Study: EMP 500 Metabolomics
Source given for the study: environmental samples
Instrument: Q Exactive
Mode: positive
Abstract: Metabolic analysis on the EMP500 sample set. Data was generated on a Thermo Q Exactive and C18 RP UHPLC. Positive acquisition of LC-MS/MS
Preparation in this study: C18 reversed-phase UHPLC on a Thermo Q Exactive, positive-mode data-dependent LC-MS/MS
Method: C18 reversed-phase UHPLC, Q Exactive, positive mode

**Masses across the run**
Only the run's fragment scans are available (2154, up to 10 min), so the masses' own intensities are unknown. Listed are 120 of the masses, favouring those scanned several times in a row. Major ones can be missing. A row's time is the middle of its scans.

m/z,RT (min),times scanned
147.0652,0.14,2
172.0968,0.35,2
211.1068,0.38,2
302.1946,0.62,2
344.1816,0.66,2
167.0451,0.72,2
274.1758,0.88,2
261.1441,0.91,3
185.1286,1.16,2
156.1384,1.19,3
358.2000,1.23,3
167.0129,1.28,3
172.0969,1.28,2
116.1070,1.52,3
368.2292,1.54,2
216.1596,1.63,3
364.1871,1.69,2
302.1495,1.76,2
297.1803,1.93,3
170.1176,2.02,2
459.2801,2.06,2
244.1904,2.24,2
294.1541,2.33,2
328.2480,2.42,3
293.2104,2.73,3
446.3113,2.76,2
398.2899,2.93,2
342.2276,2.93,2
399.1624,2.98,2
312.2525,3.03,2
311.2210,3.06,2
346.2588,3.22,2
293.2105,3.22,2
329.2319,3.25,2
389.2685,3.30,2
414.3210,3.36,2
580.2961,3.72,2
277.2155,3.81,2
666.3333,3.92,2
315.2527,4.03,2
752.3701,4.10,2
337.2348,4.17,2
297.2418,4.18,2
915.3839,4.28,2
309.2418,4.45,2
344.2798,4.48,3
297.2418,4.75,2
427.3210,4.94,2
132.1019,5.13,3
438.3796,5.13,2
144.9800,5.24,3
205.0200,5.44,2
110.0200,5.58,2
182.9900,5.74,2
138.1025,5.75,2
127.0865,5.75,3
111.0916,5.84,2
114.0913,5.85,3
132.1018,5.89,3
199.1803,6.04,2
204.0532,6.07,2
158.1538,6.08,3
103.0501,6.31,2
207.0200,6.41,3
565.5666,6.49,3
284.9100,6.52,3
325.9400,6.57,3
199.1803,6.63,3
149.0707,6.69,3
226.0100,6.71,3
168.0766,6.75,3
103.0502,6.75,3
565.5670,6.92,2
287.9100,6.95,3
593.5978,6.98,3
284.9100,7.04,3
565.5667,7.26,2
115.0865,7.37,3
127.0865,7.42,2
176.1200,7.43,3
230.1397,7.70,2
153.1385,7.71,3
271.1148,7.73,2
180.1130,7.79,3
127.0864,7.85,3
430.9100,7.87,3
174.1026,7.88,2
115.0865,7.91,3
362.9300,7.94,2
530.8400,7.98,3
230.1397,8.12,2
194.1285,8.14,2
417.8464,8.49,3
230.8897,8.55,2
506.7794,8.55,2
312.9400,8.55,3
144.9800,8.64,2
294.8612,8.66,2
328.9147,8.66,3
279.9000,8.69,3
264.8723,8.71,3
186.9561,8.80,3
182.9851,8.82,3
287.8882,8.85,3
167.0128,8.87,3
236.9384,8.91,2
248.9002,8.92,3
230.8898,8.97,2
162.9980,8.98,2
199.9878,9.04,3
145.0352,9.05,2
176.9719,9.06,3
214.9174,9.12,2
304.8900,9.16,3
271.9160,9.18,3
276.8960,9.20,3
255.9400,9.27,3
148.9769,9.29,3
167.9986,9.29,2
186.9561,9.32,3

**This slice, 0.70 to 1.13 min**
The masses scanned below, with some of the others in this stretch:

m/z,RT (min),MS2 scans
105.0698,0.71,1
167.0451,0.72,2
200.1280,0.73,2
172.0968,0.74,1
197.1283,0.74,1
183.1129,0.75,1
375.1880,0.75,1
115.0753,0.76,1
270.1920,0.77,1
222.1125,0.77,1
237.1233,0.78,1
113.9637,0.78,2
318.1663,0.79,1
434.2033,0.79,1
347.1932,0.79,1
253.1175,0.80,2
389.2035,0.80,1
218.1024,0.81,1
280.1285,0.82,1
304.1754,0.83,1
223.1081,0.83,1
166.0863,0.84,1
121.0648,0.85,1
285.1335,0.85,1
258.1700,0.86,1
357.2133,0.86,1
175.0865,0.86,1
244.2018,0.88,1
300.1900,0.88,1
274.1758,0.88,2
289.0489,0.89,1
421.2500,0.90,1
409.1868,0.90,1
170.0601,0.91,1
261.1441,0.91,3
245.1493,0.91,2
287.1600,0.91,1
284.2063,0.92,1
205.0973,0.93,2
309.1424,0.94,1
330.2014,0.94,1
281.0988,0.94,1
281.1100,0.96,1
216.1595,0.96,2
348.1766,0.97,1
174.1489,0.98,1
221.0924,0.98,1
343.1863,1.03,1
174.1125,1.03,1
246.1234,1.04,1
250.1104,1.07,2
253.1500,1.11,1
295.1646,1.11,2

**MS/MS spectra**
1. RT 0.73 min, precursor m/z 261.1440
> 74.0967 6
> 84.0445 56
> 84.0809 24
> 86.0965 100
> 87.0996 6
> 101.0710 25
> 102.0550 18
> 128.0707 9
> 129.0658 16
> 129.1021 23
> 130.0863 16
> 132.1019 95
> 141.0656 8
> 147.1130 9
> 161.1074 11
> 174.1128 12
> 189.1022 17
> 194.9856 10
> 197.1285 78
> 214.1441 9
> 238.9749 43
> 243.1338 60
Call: Ion C11H21N2O5+, likely [M+H]+ of C11H20N2O5; structure open. Confidence 0.96.
Possible structures for C11H20N2O5 [M+H]+ (probability): Glu-Leu, CC(C)CC(NC(=O)C(N)CCC(=O)O)C(=O)O, p=19% | glutamylisoleucine, CCC(C)C(NC(=O)C(N)CCC(=O)O)C(=O)O, p=10% | none of these, p=71%
Assigned peaks: m/z 74.0967 C4H12N+ | m/z 84.0445 C4H6NO+ | m/z 84.0809 C5H10N+ | m/z 86.0965 C5H12N+ | m/z 101.0710 C4H9N2O+ | m/z 102.0550 C4H8NO2+ | m/z 128.0707 C6H10NO2+ | m/z 129.0658 C5H9N2O2+ | m/z 129.1021 C6H13N2O+ | m/z 130.0863 C6H12NO2+ | m/z 132.1019 C6H14NO2+ | m/z 141.0656 C6H9N2O2+ | m/z 147.1130 C6H15N2O2+ | m/z 161.1074 C10H13N2+ | m/z 174.1128 C8H16NO3+ loss of C3H5NO2 | m/z 189.1022 C11H13N2O+ | m/z 197.1285 C10H17N2O2+ loss of CH2O2 + H2O | m/z 243.1338 C11H19N2O4+ loss of H2O

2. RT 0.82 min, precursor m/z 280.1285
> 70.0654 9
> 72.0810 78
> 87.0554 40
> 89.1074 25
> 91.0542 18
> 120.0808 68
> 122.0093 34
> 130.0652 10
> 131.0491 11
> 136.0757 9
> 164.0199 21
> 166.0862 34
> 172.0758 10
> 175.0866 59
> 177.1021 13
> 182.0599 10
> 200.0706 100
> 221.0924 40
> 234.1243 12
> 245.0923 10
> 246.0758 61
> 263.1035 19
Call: Tentative: asparaginyl-phenylalanine (C13H17N3O4, [M+H]+), NC(=O)CC(N)C(=O)NC(Cc1ccccc1)C(=O)O, or a close isomer.
Assigned peaks: m/z 70.0654 C4H8N+ | m/z 72.0810 C4H10N+ | m/z 87.0554 C3H7N2O+ | m/z 91.0542 C7H7+ | m/z 120.0808 C8H10N+ | m/z 130.0652 C9H8N+ | m/z 131.0491 C9H7O+ | m/z 166.0862 C9H12NO2+ | m/z 172.0758 C11H10NO+ | m/z 175.0866 C10H11N2O+ | m/z 177.1021 C10H13N2O+ | m/z 182.0599 C12H8NO+ | m/z 200.0706 C12H10NO2+ | m/z 221.0924 C11H13N2O3+ loss of C2H5NO | m/z 234.1243 C12H16N3O2+ loss of CH2O2 | m/z 245.0923 C13H13N2O3+ loss of H2O + NH3 | m/z 263.1035 C13H15N2O4+ loss of NH3

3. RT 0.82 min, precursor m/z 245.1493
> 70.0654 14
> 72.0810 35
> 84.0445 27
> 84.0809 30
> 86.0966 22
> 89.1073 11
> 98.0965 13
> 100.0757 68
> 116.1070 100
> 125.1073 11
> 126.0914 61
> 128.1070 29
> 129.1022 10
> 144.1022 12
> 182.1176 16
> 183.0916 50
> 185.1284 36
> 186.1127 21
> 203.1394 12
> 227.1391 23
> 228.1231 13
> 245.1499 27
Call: Ion C11H21N2O4+, likely [M+H]+ of C11H20N2O4; structure open. Confidence 0.94.
Assigned peaks: m/z 70.0654 C4H8N+ | m/z 72.0810 C4H10N+ | m/z 84.0445 C4H6NO+ | m/z 84.0809 C5H10N+ | m/z 86.0966 C5H12N+ | m/z 89.1073 C4H13N2+ | m/z 98.0965 C6H12N+ | m/z 100.0757 C5H10NO+ | m/z 116.1070 C6H14NO+ | m/z 125.1073 C7H13N2+ | m/z 126.0914 C7H12NO+ | m/z 128.1070 C7H14NO+ | m/z 129.1022 C6H13N2O+ | m/z 144.1022 C7H14NO2+ | m/z 182.1176 C10H16NO2+ loss of CH5NO2 | m/z 185.1284 C9H17N2O2+ loss of C2H4O2 | m/z 186.1127 C9H16NO3+ loss of C2H5NO | m/z 203.1394 C9H19N2O3+ loss of C2H2O | m/z 227.1391 C11H19N2O3+ loss of H2O | m/z 228.1231 C11H18NO4+ loss of NH3 | m/z 245.1499 precursor

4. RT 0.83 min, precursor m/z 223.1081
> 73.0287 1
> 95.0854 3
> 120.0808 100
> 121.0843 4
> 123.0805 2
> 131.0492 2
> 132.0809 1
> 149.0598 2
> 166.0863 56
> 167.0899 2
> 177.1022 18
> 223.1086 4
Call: Level 2: Glycyl-L-phenylalanine | C11H14N2O3 | [M+H]+ | NCC(=O)NC(Cc1ccccc1)C(=O)O.
Assigned peaks: m/z 120.0808 C8H10N+ phenylalanine immonium | m/z 131.0492 C9H7O+ loss of C2H8N2O2 | m/z 149.0598 C9H9O2+ (*C(Cc1ccccc1)C(=O)O) | m/z 166.0863 C9H12NO2+ (*NC(Cc1ccccc1)C(=O)O) | m/z 177.1022 C10H13N2O+ loss of CH2O2 | m/z 223.1086 precursor

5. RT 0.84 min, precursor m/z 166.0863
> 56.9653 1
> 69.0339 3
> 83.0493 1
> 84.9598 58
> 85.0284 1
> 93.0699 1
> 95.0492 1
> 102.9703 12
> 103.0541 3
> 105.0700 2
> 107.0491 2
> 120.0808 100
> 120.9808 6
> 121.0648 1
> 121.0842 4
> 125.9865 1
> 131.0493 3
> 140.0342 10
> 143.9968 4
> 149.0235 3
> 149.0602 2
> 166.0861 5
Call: Ion formula C9H12NO2+; adduct and structure open. May be an in-source fragment. Confidence 1.00.
Assigned peaks: m/z 120.0808 C8H10N+ loss of CH2O2 | m/z 166.0861 precursor

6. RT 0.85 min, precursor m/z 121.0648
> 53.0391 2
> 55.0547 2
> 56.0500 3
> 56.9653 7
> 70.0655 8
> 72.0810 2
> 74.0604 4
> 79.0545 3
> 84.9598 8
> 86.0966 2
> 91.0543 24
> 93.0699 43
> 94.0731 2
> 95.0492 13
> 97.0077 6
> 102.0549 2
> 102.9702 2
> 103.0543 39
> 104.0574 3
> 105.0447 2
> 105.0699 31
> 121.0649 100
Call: Precursor loses H2O to 103.0543, CO to 93.0699, CH2O to 91.0543. Small ions: 105.0699 C8H9+, 103.0543 C8H7+, 95.0492 C6H7O+, 93.0699 C7H9+, 91.0543 C7H7+, 86.0966 C5H12N+, 79.0545 C6H7+, 55.0547 C4H7+, 53.0391 C4H5+.

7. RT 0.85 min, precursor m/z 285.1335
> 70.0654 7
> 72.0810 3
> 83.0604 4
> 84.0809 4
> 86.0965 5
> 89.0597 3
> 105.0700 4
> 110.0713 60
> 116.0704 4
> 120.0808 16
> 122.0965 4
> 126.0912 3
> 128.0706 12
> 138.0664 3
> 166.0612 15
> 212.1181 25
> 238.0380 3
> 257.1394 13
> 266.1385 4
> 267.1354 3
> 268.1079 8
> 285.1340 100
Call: [M+H]+ of C15H16N4O2; a weak lead is CYCLO(-HIS-PHE), O=C1NC(Cc2cnc[nH]2)C(=O)NC1Cc1ccccc1 or something close to it. Confidence 0.68. Class: Carboxylic acids and derivatives.
Assigned peaks: m/z 70.0654 C4H8N+ | m/z 72.0810 C4H10N+ | m/z 83.0604 C4H7N2+ | m/z 84.0809 C5H10N+ | m/z 86.0965 C5H12N+ | m/z 105.0700 C8H9+ | m/z 110.0713 C5H8N3+ | m/z 116.0704 C5H10NO2+ | m/z 120.0808 C8H10N+ | m/z 122.0965 C8H12N+ | m/z 126.0912 C7H12NO+ | m/z 128.0706 C6H10NO2+ | m/z 138.0664 C6H8N3O+ | m/z 166.0612 C7H8N3O2+ | m/z 212.1181 C13H14N3+ loss of C2H3NO2 | m/z 257.1394 C14H17N4O+ loss of CO | m/z 268.1079 C15H14N3O2+ loss of NH3 | m/z 285.1340 precursor

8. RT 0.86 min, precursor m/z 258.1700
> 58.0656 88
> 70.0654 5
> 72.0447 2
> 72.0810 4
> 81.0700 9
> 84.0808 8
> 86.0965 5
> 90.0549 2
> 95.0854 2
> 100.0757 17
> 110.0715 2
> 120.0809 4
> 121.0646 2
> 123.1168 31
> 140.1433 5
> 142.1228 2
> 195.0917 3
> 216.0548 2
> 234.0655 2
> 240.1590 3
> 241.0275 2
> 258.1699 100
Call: Ion C13H24NO4+, likely [M+H]+ of C13H23NO4; structure open. Confidence 0.95.
Possible structures for C13H23NO4 [M+H]+ (probability): 4-oxo-4-(2,2,6,6-tetramethylpiperidin-4-yl)oxybutanoic acid, CC1(C)CC(OC(=O)CCC(=O)O)CC(C)(C)N1, p=39% | COC(=O)CC(=O)OC1CC(C)(C)NC(C)(C)C1, p=7% | none of these, p=54%
Assigned peaks: m/z 58.0656 C3H8N+ | m/z 70.0654 C4H8N+ | m/z 72.0810 C4H10N+ | m/z 81.0700 C6H9+ | m/z 84.0808 C5H10N+ | m/z 86.0965 C5H12N+ | m/z 100.0757 C5H10NO+ | m/z 120.0809 C8H10N+ | m/z 123.1168 C9H15+ | m/z 140.1433 C9H18N+ | m/z 258.1699 precursor

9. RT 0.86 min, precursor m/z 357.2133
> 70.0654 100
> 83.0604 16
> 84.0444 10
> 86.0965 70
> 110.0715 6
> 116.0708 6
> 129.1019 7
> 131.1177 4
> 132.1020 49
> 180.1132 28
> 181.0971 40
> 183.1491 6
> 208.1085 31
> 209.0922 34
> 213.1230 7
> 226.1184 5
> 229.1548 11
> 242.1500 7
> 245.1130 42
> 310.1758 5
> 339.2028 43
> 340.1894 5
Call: Ion C16H29N4O5+, likely [M+H]+ of C16H28N4O5; structure open. Confidence 0.98.
Assigned peaks: m/z 70.0654 C4H8N+ | m/z 83.0604 C4H7N2+ | m/z 84.0444 C4H6NO+ | m/z 86.0965 C5H12N+ | m/z 110.0715 C5H8N3+ | m/z 116.0708 C5H10NO2+ | m/z 129.1019 C6H13N2O+ | m/z 131.1177 C6H15N2O+ | m/z 132.1020 C6H14NO2+ | m/z 180.1132 C9H14N3O+ | m/z 181.0971 C9H13N2O2+ | m/z 183.1491 C10H19N2O+ | m/z 208.1085 C10H14N3O2+ | m/z 209.0922 C10H13N2O3+ | m/z 213.1230 C10H17N2O3+ | m/z 226.1184 C10H16N3O3+ | m/z 229.1548 C11H21N2O3+ | m/z 242.1500 C11H20N3O3+ | m/z 245.1130 C10H17N2O5+ | m/z 310.1758 C15H24N3O4+ loss of CH5NO | m/z 339.2028 C16H27N4O4+ loss of H2O

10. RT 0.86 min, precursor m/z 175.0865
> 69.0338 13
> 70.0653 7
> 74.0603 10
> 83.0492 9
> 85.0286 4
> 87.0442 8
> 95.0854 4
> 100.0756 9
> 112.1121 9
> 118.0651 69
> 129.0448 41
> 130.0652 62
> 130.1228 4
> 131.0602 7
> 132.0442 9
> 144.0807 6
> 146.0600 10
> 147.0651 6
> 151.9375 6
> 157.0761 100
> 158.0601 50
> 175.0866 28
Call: Ion formula C10H11N2O+; adduct and structure open. Confidence 1.00.
Assigned peaks: m/z 69.0338 C4H5O+ | m/z 70.0653 C4H8N+ | m/z 83.0492 C5H7O+ loss of C5H4N2 | m/z 118.0651 C8H8N+ loss of C2H3NO | m/z 129.0448 C8H5N2+ loss of C2H6O | m/z 130.0652 C9H8N+ loss of CH3NO | m/z 131.0602 C8H7N2+ loss of C2H4O | m/z 132.0442 C8H6NO+ loss of C2H5N | m/z 146.0600 C9H8NO+ loss of CH3N | m/z 157.0761 C10H9N2+ loss of H2O | m/z 158.0601 C10H8NO+ loss of NH3 | m/z 175.0866 precursor

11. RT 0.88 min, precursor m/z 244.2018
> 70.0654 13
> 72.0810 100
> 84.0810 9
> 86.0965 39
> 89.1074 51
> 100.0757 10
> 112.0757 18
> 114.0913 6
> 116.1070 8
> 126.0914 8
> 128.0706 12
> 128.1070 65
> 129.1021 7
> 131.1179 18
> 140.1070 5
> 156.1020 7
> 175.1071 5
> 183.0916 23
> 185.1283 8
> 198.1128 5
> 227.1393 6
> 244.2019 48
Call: Ion C12H26N3O2+, likely [M+H]+ of C12H25N3O2; structure open. Confidence 0.95.
Possible structures for C12H25N3O2 [M+H]+ (probability): CC(=O)NC(CC(C)C)C(=O)NCCCCN (in silico), p=12% | CCC(C)C(NC(C)=O)C(=O)NCCCCN (in silico), p=6% | none of these, p=82%
Assigned peaks: m/z 70.0654 C4H8N+ | m/z 72.0810 C4H10N+ | m/z 84.0810 C5H10N+ | m/z 86.0965 C5H12N+ | m/z 89.1074 C4H13N2+ | m/z 100.0757 C5H10NO+ | m/z 112.0757 C6H10NO+ | m/z 114.0913 C6H12NO+ | m/z 116.1070 C6H14NO+ | m/z 126.0914 C7H12NO+ | m/z 128.0706 C6H10NO2+ | m/z 128.1070 C7H14NO+ | m/z 129.1021 C6H13N2O+ | m/z 131.1179 C6H15N2O+ | m/z 140.1070 C8H14NO+ | m/z 156.1020 C8H14NO2+ loss of C4H12N2 | m/z 185.1283 C9H17N2O2+ loss of C3H9N | m/z 244.2019 precursor

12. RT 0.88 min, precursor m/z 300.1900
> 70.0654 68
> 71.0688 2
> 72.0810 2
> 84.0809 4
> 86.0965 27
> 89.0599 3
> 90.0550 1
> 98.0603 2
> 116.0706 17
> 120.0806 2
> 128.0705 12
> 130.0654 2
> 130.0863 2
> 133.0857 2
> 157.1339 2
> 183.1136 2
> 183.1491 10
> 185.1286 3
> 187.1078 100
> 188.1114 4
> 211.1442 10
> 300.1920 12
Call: Ion C14H26N3O4+, likely [M+H]+ of C14H25N3O4; structure open. Confidence 0.99.
Possible structures for C14H25N3O4 [M+H]+ (probability): Ile-Pro-Ala, CCC(C)C(N)C(=O)N1CCCC1C(=O)NC(C)C(=O)O, p=16% | Leu-Pro-Ala, CC(C)CC(N)C(=O)N1CCCC1C(=O)NC(C)C(=O)O, p=11% | none of these, p=73%
Assigned peaks: m/z 70.0654 C4H8N+ | m/z 86.0965 C5H12N+ | m/z 116.0706 C5H10NO2+ | m/z 128.0705 C6H10NO2+ | m/z 183.1491 C10H19N2O+ | m/z 187.1078 C8H15N2O3+ | m/z 211.1442 C11H19N2O2+ loss of C3H7NO2 | m/z 300.1920 precursor

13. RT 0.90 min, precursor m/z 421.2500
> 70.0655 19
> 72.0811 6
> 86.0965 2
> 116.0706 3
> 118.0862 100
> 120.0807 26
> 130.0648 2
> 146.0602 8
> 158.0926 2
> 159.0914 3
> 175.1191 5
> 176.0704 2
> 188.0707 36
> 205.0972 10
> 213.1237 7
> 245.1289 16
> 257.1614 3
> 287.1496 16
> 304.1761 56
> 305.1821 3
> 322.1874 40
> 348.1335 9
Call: Small ions: 120.0807 C8H10N+, 118.0862 C5H12NO2+, 72.0811 C4H10N+, 70.0655 C4H8N+.

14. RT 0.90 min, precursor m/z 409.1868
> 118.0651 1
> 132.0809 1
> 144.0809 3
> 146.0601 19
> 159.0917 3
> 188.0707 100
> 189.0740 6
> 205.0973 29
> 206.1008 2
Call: Ion formula C22H25N4O4+; adduct and structure open. Confidence 0.99. Class: Indoles and derivatives.
Assigned peaks: m/z 146.0601 C9H8NO+ | m/z 188.0707 C11H10NO2+ | m/z 205.0973 C11H13N2O2+

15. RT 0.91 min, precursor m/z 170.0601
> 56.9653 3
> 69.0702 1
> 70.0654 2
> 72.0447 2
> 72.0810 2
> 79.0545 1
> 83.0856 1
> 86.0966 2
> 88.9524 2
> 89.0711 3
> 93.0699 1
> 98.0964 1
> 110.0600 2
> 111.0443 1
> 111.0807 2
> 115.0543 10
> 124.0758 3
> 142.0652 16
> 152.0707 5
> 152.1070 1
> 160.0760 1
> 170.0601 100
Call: Ion formula C11H8NO+; adduct and structure open. May be an in-source fragment. Confidence 0.99.
Assigned peaks: m/z 115.0543 C9H7+ loss of C2HNO | m/z 142.0652 C10H8N+ loss of CO | m/z 170.0601 precursor

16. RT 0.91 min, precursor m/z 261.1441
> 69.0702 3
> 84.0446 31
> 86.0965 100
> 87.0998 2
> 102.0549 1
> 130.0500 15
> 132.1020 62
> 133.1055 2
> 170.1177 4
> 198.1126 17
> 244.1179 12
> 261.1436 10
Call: [M+H]+ of gamma-Glutamylleucine (C11H20N2O5); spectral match. CC(C)CC(NC(=O)CCC(N)C(=O)O)C(=O)O Stereochemistry is not determined.
Assigned peaks: m/z 84.0446 C4H6NO+ | m/z 86.0965 C5H12N+ | m/z 102.0549 C4H8NO2+ | m/z 130.0500 C5H8NO3+ | m/z 132.1020 C6H14NO2+ | m/z 170.1177 C9H16NO2+ loss of C2H5NO3 | m/z 198.1126 C10H16NO3+ loss of CH5NO2 | m/z 244.1179 C11H18NO5+ loss of NH3 | m/z 261.1436 precursor

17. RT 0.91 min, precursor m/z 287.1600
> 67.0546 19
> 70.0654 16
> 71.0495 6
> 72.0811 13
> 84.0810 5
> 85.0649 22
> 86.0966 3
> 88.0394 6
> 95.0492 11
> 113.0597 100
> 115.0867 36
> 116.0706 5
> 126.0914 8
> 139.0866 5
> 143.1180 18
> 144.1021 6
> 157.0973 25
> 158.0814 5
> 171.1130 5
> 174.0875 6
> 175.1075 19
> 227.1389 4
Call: Ion formula C13H23N2O5+; adduct and structure open. Confidence 1.00. Class: Carboxylic acids and derivatives.
Assigned peaks: m/z 67.0546 C5H7+ | m/z 70.0654 C4H8N+ | m/z 71.0495 C4H7O+ | m/z 72.0811 C4H10N+ | m/z 84.0810 C5H10N+ | m/z 85.0649 C5H9O+ | m/z 88.0394 C3H6NO2+ | m/z 95.0492 C6H7O+ | m/z 113.0597 C6H9O2+ | m/z 115.0867 C5H11N2O+ | m/z 116.0706 C5H10NO2+ | m/z 126.0914 C7H12NO+ | m/z 139.0866 C7H11N2O+ | m/z 143.1180 C7H15N2O+ | m/z 144.1021 C7H14NO2+ | m/z 157.0973 C7H13N2O2+ | m/z 158.0814 C7H12NO3+ | m/z 171.1130 C8H15N2O2+ | m/z 175.1075 C7H15N2O3+ | m/z 227.1389 C11H19N2O3+ loss of C2H4O2

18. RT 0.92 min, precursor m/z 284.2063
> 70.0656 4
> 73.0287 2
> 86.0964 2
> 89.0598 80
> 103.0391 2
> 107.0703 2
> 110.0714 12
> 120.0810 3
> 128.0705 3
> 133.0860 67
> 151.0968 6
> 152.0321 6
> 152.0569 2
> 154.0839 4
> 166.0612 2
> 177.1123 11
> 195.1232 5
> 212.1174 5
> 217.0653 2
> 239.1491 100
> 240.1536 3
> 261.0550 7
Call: Ion C12H30NO6+, likely [M+NH4]+ of C12H26O6; structure open. Confidence 0.90. Class: Organooxygen compounds.
Possible structures for C12H26O6 [M+NH4]+ (probability): 3,6,9,12,15-Pentaoxaheptadecan-1-ol, CCOCCOCCOCCOCCOCCO, p=54% | none of these, p=46%
Assigned peaks: m/z 89.0598 C4H9O2+ | m/z 133.0860 C6H13O3+ | m/z 151.0968 C6H15O4+ | m/z 195.1232 C8H19O5+ loss of C4H11NO | m/z 239.1491 C10H23O6+ loss of C2H7N

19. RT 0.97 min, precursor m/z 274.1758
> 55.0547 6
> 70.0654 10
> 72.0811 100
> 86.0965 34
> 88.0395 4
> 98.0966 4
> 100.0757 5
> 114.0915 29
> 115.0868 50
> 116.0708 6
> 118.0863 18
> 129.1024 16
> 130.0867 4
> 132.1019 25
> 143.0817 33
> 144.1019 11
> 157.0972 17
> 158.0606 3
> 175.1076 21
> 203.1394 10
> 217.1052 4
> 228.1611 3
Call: Ion C12H24N3O4+, likely [M+H]+ of C12H23N3O4; structure open. Confidence 0.97.
Assigned peaks: m/z 55.0547 C4H7+ | m/z 70.0654 C4H8N+ | m/z 72.0811 C4H10N+ | m/z 86.0965 C5H12N+ | m/z 88.0395 C3H6NO2+ | m/z 100.0757 C5H10NO+ | m/z 114.0915 C6H12NO+ | m/z 115.0868 C5H11N2O+ | m/z 116.0708 C5H10NO2+ | m/z 118.0863 C5H12NO2+ | m/z 129.1024 C6H13N2O+ | m/z 132.1019 C6H14NO2+ | m/z 143.0817 C6H11N2O2+ | m/z 144.1019 C7H14NO2+ | m/z 157.0972 C7H13N2O2+ | m/z 175.1076 C7H15N2O3+ loss of C5H9NO | m/z 203.1394 C9H19N2O3+ loss of C3H5NO

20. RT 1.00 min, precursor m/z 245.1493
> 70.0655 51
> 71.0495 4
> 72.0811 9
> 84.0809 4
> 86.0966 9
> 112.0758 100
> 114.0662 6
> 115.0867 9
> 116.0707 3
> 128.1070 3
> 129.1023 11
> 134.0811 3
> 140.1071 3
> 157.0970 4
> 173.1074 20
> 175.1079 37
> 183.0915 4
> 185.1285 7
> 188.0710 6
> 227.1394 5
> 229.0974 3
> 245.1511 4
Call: Ion formula C11H21N2O4+; adduct and structure open. Confidence 1.00.
Assigned peaks: m/z 70.0655 C4H8N+ | m/z 72.0811 C4H10N+ | m/z 86.0966 C5H12N+ | m/z 112.0758 C6H10NO+ | m/z 115.0867 C5H11N2O+ | m/z 129.1023 C6H13N2O+ | m/z 157.0970 C7H13N2O2+ loss of C4H8O2 | m/z 173.1074 C11H13N2+ | m/z 175.1079 C7H15N2O3+ loss of C4H6O | m/z 185.1285 C9H17N2O2+ loss of C2H4O2 | m/z 227.1394 C11H19N2O3+ loss of H2O | m/z 245.1511 precursor

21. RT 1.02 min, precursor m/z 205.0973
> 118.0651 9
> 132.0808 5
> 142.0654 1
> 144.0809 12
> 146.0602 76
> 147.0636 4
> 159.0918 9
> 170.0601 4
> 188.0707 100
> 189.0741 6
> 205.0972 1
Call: [M+H]+, C11H12N2O2, NC(Cc1c[nH]c2ccccc12)C(=O)O, Tryptophan [level 2] The spectrum does not separate it from O=C(O)CNCc1c[nH]c2ccccc12.
Assigned peaks: m/z 118.0651 C8H8N+ loss of C3H5NO2 | m/z 132.0808 C9H10N+ loss of C2H3NO2 | m/z 142.0654 C10H8N+ loss of CH5NO2 | m/z 144.0809 C10H10N+ loss of CH3NO2 | m/z 146.0602 C9H8NO+ loss of C2H5NO | m/z 159.0918 C10H11N2+ loss of CH2O2 | m/z 170.0601 C11H8NO+ loss of H2O + NH3 | m/z 188.0707 C11H10NO2+ loss of NH3 | m/z 205.0972 precursor

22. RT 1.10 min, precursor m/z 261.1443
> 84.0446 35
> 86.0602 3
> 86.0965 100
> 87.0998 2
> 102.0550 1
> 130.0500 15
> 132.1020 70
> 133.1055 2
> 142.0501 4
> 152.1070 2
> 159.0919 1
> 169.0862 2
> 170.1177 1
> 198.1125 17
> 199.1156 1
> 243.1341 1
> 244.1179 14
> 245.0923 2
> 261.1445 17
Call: Putatively gamma-Glutamylleucine (C11H20N2O5, [M+H]+): C(N)(CCC(=O)NC(CC(C)C)C(=O)O)C(=O)O No standard was run, so an isomer is possible.
Assigned peaks: m/z 84.0446 C4H6NO+ | m/z 86.0602 C4H8NO+ | m/z 86.0965 C5H12N+ | m/z 102.0550 C4H8NO2+ | m/z 130.0500 C5H8NO3+ | m/z 132.1020 C6H14NO2+ | m/z 142.0501 C6H8NO3+ | m/z 152.1070 C9H14NO+ | m/z 169.0862 C9H13O3+ loss of C2H8N2O2 | m/z 170.1177 C9H16NO2+ loss of C2H5NO3 | m/z 198.1125 C10H16NO3+ loss of CH5NO2 | m/z 243.1341 C11H19N2O4+ loss of H2O | m/z 244.1179 C11H18NO5+ loss of NH3 | m/z 261.1445 precursor

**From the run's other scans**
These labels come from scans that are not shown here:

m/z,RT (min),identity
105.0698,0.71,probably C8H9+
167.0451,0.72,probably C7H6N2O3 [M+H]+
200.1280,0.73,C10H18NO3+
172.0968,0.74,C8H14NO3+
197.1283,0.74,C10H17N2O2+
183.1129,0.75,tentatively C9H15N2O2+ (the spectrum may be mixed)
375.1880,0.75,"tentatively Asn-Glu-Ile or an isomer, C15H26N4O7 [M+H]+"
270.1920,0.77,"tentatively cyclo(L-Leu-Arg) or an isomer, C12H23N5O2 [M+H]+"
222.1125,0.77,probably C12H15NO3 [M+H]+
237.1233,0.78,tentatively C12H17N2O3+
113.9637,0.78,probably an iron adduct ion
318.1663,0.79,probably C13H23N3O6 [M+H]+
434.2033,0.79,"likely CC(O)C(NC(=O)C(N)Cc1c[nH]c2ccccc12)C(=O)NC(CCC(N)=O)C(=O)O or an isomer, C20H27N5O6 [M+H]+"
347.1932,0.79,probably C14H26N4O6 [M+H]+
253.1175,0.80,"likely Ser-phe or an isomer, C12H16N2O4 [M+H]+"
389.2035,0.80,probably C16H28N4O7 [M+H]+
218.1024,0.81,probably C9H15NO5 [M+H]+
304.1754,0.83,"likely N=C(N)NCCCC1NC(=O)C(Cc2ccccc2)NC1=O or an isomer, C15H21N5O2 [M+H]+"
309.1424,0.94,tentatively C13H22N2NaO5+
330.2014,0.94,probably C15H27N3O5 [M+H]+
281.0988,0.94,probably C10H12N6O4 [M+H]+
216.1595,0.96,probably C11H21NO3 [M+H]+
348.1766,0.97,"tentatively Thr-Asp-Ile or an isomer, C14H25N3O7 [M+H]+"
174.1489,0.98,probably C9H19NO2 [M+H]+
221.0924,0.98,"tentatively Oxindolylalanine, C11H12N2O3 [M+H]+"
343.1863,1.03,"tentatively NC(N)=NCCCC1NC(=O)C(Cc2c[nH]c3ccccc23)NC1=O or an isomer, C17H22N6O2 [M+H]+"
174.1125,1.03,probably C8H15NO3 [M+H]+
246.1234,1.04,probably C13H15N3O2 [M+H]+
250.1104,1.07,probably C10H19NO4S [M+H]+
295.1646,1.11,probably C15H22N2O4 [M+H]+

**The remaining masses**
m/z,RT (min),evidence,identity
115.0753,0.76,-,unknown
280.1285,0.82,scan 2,"tentatively asparaginyl-phenylalanine or an isomer, C13H17N3O4 [M+H]+"
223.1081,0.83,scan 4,"putatively Glycyl-L-phenylalanine, C11H14N2O3 [M+H]+"
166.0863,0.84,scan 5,C9H12NO2+
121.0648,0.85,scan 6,unknown
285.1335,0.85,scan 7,"tentatively CYCLO(-HIS-PHE) or an isomer, C15H16N4O2 [M+H]+"
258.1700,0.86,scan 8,probably C13H23NO4 [M+H]+
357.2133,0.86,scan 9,probably C16H28N4O5 [M+H]+
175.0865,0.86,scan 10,C10H11N2O+
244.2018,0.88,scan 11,probably C12H25N3O2 [M+H]+
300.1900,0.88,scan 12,probably C14H25N3O4 [M+H]+
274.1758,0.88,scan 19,probably C12H23N3O4 [M+H]+
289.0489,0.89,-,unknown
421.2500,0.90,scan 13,unknown
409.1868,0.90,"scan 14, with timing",probably [2M+H]+ of the molecule that gives 205.0973 (putatively Tryptophan or an isomer)
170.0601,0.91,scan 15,C11H8NO+
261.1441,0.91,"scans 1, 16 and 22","putatively gamma-Glutamylleucine or an isomer, C11H20N2O5 [M+H]+"
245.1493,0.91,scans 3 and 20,probably C11H20N2O4 [M+H]+
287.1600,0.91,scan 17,C13H23N2O5+
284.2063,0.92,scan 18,probably C12H26O6 [M+NH4]+
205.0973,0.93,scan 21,"putatively Tryptophan or an isomer, C11H12N2O2 [M+H]+"
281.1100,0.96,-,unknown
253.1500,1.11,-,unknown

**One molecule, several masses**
- At 0.93 min, 2 masses probably come from one molecule, putatively Tryptophan or an isomer (C11H12N2O2): 205.0973 [M+H]+ and 409.1868 [2M+H]+.